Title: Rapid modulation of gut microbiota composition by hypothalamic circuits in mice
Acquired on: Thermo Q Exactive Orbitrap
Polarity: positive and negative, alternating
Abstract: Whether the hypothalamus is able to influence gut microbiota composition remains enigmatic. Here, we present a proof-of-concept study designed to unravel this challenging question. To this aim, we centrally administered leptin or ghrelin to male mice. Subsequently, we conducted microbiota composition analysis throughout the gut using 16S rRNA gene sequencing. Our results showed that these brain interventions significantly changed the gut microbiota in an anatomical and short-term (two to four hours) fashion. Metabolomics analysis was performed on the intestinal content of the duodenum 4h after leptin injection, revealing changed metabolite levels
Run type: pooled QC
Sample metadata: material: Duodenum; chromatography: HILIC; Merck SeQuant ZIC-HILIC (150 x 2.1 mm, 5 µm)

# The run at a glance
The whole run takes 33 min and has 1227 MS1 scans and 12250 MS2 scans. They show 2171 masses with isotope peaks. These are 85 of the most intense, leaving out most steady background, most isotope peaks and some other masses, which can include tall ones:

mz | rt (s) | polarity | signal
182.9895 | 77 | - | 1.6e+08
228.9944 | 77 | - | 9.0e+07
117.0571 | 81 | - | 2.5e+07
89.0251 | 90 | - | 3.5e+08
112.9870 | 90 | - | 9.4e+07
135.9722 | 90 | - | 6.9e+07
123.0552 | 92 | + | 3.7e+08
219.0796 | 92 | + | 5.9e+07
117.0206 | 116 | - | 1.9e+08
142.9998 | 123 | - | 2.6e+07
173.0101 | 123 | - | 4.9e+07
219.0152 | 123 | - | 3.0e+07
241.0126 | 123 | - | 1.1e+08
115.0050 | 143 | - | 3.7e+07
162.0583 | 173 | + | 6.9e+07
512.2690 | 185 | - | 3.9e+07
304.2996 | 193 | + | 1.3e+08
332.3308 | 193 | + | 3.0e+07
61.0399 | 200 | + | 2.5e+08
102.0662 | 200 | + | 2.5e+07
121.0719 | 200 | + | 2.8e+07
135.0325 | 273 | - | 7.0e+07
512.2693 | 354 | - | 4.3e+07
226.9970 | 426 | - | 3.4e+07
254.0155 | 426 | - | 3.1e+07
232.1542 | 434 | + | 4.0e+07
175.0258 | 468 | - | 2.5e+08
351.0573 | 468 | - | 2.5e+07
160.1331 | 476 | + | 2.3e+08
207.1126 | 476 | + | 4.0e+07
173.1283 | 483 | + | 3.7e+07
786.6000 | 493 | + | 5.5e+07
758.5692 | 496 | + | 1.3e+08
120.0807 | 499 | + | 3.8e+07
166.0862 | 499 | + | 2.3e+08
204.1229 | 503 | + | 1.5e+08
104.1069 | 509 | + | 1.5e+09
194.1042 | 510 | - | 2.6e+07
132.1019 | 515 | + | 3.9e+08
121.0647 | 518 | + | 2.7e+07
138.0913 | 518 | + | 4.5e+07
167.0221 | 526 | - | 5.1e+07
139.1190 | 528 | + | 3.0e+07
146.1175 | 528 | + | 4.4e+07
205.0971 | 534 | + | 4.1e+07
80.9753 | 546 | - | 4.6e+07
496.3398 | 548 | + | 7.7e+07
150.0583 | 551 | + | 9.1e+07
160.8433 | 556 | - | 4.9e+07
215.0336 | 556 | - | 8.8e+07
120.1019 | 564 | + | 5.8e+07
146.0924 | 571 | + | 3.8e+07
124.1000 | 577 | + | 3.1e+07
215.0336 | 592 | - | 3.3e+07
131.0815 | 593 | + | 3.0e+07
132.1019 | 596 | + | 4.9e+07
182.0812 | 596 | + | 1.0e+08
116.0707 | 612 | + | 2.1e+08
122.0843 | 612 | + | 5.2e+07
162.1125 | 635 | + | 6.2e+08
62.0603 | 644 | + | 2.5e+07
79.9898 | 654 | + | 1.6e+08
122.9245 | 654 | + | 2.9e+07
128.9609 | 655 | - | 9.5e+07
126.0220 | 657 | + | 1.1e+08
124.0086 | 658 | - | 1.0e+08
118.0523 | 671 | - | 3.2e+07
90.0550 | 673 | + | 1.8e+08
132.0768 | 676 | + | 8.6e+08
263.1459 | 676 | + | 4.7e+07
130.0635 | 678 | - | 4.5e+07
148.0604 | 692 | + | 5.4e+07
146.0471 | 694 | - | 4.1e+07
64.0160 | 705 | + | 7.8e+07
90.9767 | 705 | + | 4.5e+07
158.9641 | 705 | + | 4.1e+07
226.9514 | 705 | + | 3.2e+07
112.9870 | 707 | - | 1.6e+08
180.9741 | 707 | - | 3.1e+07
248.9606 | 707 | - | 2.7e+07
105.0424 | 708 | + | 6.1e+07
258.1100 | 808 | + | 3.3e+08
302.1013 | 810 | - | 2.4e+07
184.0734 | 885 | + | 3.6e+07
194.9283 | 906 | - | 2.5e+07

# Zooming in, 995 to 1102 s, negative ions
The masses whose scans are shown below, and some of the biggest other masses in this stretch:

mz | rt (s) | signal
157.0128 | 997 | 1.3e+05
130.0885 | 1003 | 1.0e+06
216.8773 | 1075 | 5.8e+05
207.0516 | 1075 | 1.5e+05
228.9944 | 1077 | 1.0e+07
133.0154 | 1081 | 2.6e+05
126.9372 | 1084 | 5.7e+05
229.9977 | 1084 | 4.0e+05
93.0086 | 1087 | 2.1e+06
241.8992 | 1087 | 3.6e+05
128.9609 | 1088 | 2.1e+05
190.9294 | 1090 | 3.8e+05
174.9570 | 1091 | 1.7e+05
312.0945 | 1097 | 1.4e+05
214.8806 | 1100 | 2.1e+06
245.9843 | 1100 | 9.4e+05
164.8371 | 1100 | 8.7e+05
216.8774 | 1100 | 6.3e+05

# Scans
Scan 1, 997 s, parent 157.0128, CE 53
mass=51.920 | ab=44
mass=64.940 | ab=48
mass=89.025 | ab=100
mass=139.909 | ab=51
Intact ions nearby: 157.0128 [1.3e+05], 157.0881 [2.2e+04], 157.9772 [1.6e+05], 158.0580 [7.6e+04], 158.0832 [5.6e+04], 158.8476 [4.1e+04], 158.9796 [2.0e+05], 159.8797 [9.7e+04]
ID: Likely inorganic or metal-containing ion. Confidence 0.65.

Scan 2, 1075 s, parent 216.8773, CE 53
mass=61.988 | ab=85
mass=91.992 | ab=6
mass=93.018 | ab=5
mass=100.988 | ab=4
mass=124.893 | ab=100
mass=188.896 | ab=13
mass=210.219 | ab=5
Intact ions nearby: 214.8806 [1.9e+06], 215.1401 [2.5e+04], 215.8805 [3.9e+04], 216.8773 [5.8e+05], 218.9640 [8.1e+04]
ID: Likely inorganic or metal-containing ion. Confidence 0.80.

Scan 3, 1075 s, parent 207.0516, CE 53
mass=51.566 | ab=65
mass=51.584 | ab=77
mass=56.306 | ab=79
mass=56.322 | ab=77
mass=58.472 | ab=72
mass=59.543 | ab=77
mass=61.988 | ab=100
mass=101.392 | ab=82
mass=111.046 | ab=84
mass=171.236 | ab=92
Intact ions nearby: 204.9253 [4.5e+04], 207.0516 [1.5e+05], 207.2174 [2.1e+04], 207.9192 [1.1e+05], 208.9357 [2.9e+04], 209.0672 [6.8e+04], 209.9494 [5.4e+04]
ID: Ion formula probably C7H11O7-. This scan alone may not settle the call. Some main peaks are unassigned, so the spectrum may be mixed.

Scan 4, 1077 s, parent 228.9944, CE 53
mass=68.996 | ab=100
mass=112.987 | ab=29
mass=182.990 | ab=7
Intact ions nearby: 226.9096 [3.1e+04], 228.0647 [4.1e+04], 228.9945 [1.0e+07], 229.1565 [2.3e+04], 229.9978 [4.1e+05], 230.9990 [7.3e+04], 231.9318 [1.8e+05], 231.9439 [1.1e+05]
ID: Ion formula probably C4H3F6O4-. Confidence 0.84.
Peaks:
  68.996 = CF3- loss of C3H3F3O4
  182.990 = C3HF6O2- loss of CH2O2

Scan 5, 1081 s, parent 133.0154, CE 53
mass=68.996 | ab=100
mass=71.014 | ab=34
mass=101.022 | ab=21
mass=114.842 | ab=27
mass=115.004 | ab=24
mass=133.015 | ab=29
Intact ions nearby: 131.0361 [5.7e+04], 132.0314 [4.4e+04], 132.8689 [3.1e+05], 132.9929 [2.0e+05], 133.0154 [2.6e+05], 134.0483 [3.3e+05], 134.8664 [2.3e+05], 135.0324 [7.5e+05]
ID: Ion formula probably C5HN4O-. This scan alone may not settle the call. The spectrum may be mixed.

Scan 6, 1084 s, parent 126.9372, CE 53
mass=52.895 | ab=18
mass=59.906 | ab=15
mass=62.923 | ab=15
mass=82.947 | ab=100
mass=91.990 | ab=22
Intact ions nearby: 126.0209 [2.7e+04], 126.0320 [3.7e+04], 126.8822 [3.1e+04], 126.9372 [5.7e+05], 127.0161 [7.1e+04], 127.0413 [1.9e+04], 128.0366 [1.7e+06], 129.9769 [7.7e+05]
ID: Likely inorganic or metal-containing ion. Confidence 0.65.

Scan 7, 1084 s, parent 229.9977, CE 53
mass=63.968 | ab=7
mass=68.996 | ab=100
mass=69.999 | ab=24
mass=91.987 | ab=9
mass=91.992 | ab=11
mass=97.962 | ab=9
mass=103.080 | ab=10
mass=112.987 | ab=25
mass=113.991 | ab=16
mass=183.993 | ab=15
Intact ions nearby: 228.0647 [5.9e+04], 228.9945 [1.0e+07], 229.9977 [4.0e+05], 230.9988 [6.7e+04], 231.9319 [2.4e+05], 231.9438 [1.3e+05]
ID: Ion formula probably C4H3F6O4-. What was isolated is the M+1 isotope of that ion. Confidence 0.73.

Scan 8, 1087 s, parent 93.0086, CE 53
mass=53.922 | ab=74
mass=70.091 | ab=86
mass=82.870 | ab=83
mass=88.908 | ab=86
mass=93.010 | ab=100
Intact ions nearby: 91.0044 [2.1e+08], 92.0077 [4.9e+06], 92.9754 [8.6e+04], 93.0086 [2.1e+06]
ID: Likely inorganic or metal-containing ion. Confidence 0.65.

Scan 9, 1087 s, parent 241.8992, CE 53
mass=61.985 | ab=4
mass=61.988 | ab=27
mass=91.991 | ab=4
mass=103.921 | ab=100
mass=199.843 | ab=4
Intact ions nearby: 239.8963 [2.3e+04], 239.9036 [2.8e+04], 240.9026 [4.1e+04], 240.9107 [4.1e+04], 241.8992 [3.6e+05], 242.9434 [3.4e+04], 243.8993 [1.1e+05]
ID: Likely inorganic or metal-containing ion. This scan alone may not settle the call. Confidence 0.78.

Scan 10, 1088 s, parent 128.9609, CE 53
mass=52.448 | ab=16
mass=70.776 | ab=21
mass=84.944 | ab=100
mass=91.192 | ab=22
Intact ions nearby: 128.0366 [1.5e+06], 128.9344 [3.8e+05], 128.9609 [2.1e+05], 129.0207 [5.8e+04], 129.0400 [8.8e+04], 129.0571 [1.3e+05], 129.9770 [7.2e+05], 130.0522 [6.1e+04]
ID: Likely inorganic or metal-containing ion. This scan alone may not settle the call. Confidence 0.78. The spectrum may be mixed.

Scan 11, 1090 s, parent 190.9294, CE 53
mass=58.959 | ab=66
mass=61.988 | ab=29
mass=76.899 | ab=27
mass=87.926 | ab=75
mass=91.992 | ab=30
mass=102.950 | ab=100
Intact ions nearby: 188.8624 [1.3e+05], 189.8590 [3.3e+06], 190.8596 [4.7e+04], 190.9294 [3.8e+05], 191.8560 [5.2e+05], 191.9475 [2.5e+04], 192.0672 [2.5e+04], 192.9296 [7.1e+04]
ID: Likely inorganic or metal-containing ion. Confidence 0.80.

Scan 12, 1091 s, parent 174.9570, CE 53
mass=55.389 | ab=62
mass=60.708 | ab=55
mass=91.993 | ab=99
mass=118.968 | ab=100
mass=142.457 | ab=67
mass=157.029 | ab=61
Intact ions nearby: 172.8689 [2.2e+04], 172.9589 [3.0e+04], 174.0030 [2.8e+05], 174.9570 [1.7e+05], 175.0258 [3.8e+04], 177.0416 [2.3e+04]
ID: Likely inorganic or metal-containing ion. This scan alone may not settle the call. Confidence 0.78.

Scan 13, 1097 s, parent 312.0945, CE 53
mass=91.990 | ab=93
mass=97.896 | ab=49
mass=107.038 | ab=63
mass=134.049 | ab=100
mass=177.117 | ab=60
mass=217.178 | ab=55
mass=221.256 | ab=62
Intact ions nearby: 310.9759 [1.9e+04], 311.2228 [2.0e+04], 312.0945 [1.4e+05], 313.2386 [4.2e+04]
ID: Tentatively Adenosine, Nc1ncnc2c1ncn2C1OC(CO)C(O)C1O or a related isomer (C10H13N5O4, [M+HCOO]-). Confidence 0.63. Likely class: Purine nucleosides. This scan alone may not settle the call.
Ranked candidates for C10H13N5O4 [M+HCOO]-:
  Adenosine, Nc1ncnc2c1ncn2C1OC(CO)C(O)C1O 42%
  4-(6-aminopurin-9-yl)-2-(hydroxymethyl)oxolane-3,4-diol, Nc1ncnc2c1ncn2C1(O)COC(CO)C1O 4%
  2-(6-aminopurin-7-yl)-5-(hydroxymethyl)oxolane-3,4-diol, Nc1ncnc2ncn(C3OC(CO)C(O)C3O)c12 4%
  2-(hydroxymethyl)-5-(2-imino-1H-purin-9-yl)oxolane-3,4-diol, N=c1nc2c(c[nH]1)ncn2C1OC(CO)C(O)C1O 3%
  2-(6-aminopurin-9-yl)oxane-3,4,5-triol, Nc1ncnc2c1ncn2C1OCC(O)C(O)C1O 3%
  other 44%
Peaks:
  107.038 = C6H5NO-•
  134.049 = C7H6N2O-•

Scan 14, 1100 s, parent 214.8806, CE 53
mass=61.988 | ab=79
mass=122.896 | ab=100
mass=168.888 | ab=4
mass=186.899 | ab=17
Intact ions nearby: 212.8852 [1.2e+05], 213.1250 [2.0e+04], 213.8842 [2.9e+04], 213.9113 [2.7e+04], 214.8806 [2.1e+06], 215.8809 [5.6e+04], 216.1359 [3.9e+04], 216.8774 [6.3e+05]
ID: Likely inorganic or metal-containing ion. Confidence 0.80.

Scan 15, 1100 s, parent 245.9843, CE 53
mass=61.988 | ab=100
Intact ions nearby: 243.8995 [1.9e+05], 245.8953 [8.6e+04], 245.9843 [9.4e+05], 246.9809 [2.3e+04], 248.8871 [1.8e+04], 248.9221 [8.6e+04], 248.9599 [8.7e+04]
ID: Tentative formulas, best first: C4H9NO7PS- 0.71. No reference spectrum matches.

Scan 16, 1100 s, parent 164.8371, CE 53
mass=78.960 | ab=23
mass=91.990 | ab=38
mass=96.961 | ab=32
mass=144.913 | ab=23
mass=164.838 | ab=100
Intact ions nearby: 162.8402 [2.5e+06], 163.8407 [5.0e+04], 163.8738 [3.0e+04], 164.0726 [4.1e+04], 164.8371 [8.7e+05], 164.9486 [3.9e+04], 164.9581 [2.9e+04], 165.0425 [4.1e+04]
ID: Likely inorganic or metal-containing ion. Confidence 0.65.

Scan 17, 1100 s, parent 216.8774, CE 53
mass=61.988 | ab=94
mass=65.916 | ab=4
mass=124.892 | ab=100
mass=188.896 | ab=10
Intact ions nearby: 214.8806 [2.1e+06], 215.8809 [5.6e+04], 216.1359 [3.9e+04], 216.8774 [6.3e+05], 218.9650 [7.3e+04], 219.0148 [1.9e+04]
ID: Likely inorganic or metal-containing ion. Confidence 0.80.

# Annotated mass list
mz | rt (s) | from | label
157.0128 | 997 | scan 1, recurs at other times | probably an inorganic or metal-containing ion (perhaps background, or a peak's tail)
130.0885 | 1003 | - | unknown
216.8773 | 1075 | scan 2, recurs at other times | probably an inorganic or metal-containing ion (perhaps background, or a peak's tail)
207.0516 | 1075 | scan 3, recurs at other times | tentatively C7H11O7- (the spectrum may be mixed) (perhaps background, or a peak's tail)
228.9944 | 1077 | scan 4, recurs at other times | tentatively C4H3F6O4- (perhaps background, or a peak's tail)
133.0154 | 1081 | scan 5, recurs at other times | tentatively C5HN4O- (the spectrum may be mixed) (perhaps background, or a peak's tail)
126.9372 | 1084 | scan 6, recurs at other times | probably an inorganic or metal-containing ion (perhaps background, or a peak's tail)
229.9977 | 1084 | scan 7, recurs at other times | perhaps an isotope peak of C4H3F6O4- (perhaps background, or a peak's tail)
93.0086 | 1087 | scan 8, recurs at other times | probably an inorganic or metal-containing ion (perhaps background, or a peak's tail)
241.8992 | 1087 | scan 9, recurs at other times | probably an inorganic or metal-containing ion (perhaps background, or a peak's tail)
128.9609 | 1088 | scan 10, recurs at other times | probably an inorganic or metal-containing ion (perhaps background, or a peak's tail)
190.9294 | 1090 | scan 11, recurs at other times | probably an inorganic or metal-containing ion (perhaps background, or a peak's tail)
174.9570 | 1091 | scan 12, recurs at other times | probably an inorganic or metal-containing ion (perhaps background, or a peak's tail)
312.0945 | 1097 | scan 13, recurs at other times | tentatively Adenosine or an isomer, C10H13N5O4 [M+HCOO]- (perhaps background, or a peak's tail)
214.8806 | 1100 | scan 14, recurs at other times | probably an inorganic or metal-containing ion (perhaps background, or a peak's tail)
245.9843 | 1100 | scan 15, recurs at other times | unknown (perhaps background, or a peak's tail)
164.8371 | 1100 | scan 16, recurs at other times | probably an inorganic or metal-containing ion (perhaps background, or a peak's tail)
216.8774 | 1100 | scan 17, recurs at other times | probably an inorganic or metal-containing ion (perhaps background, or a peak's tail)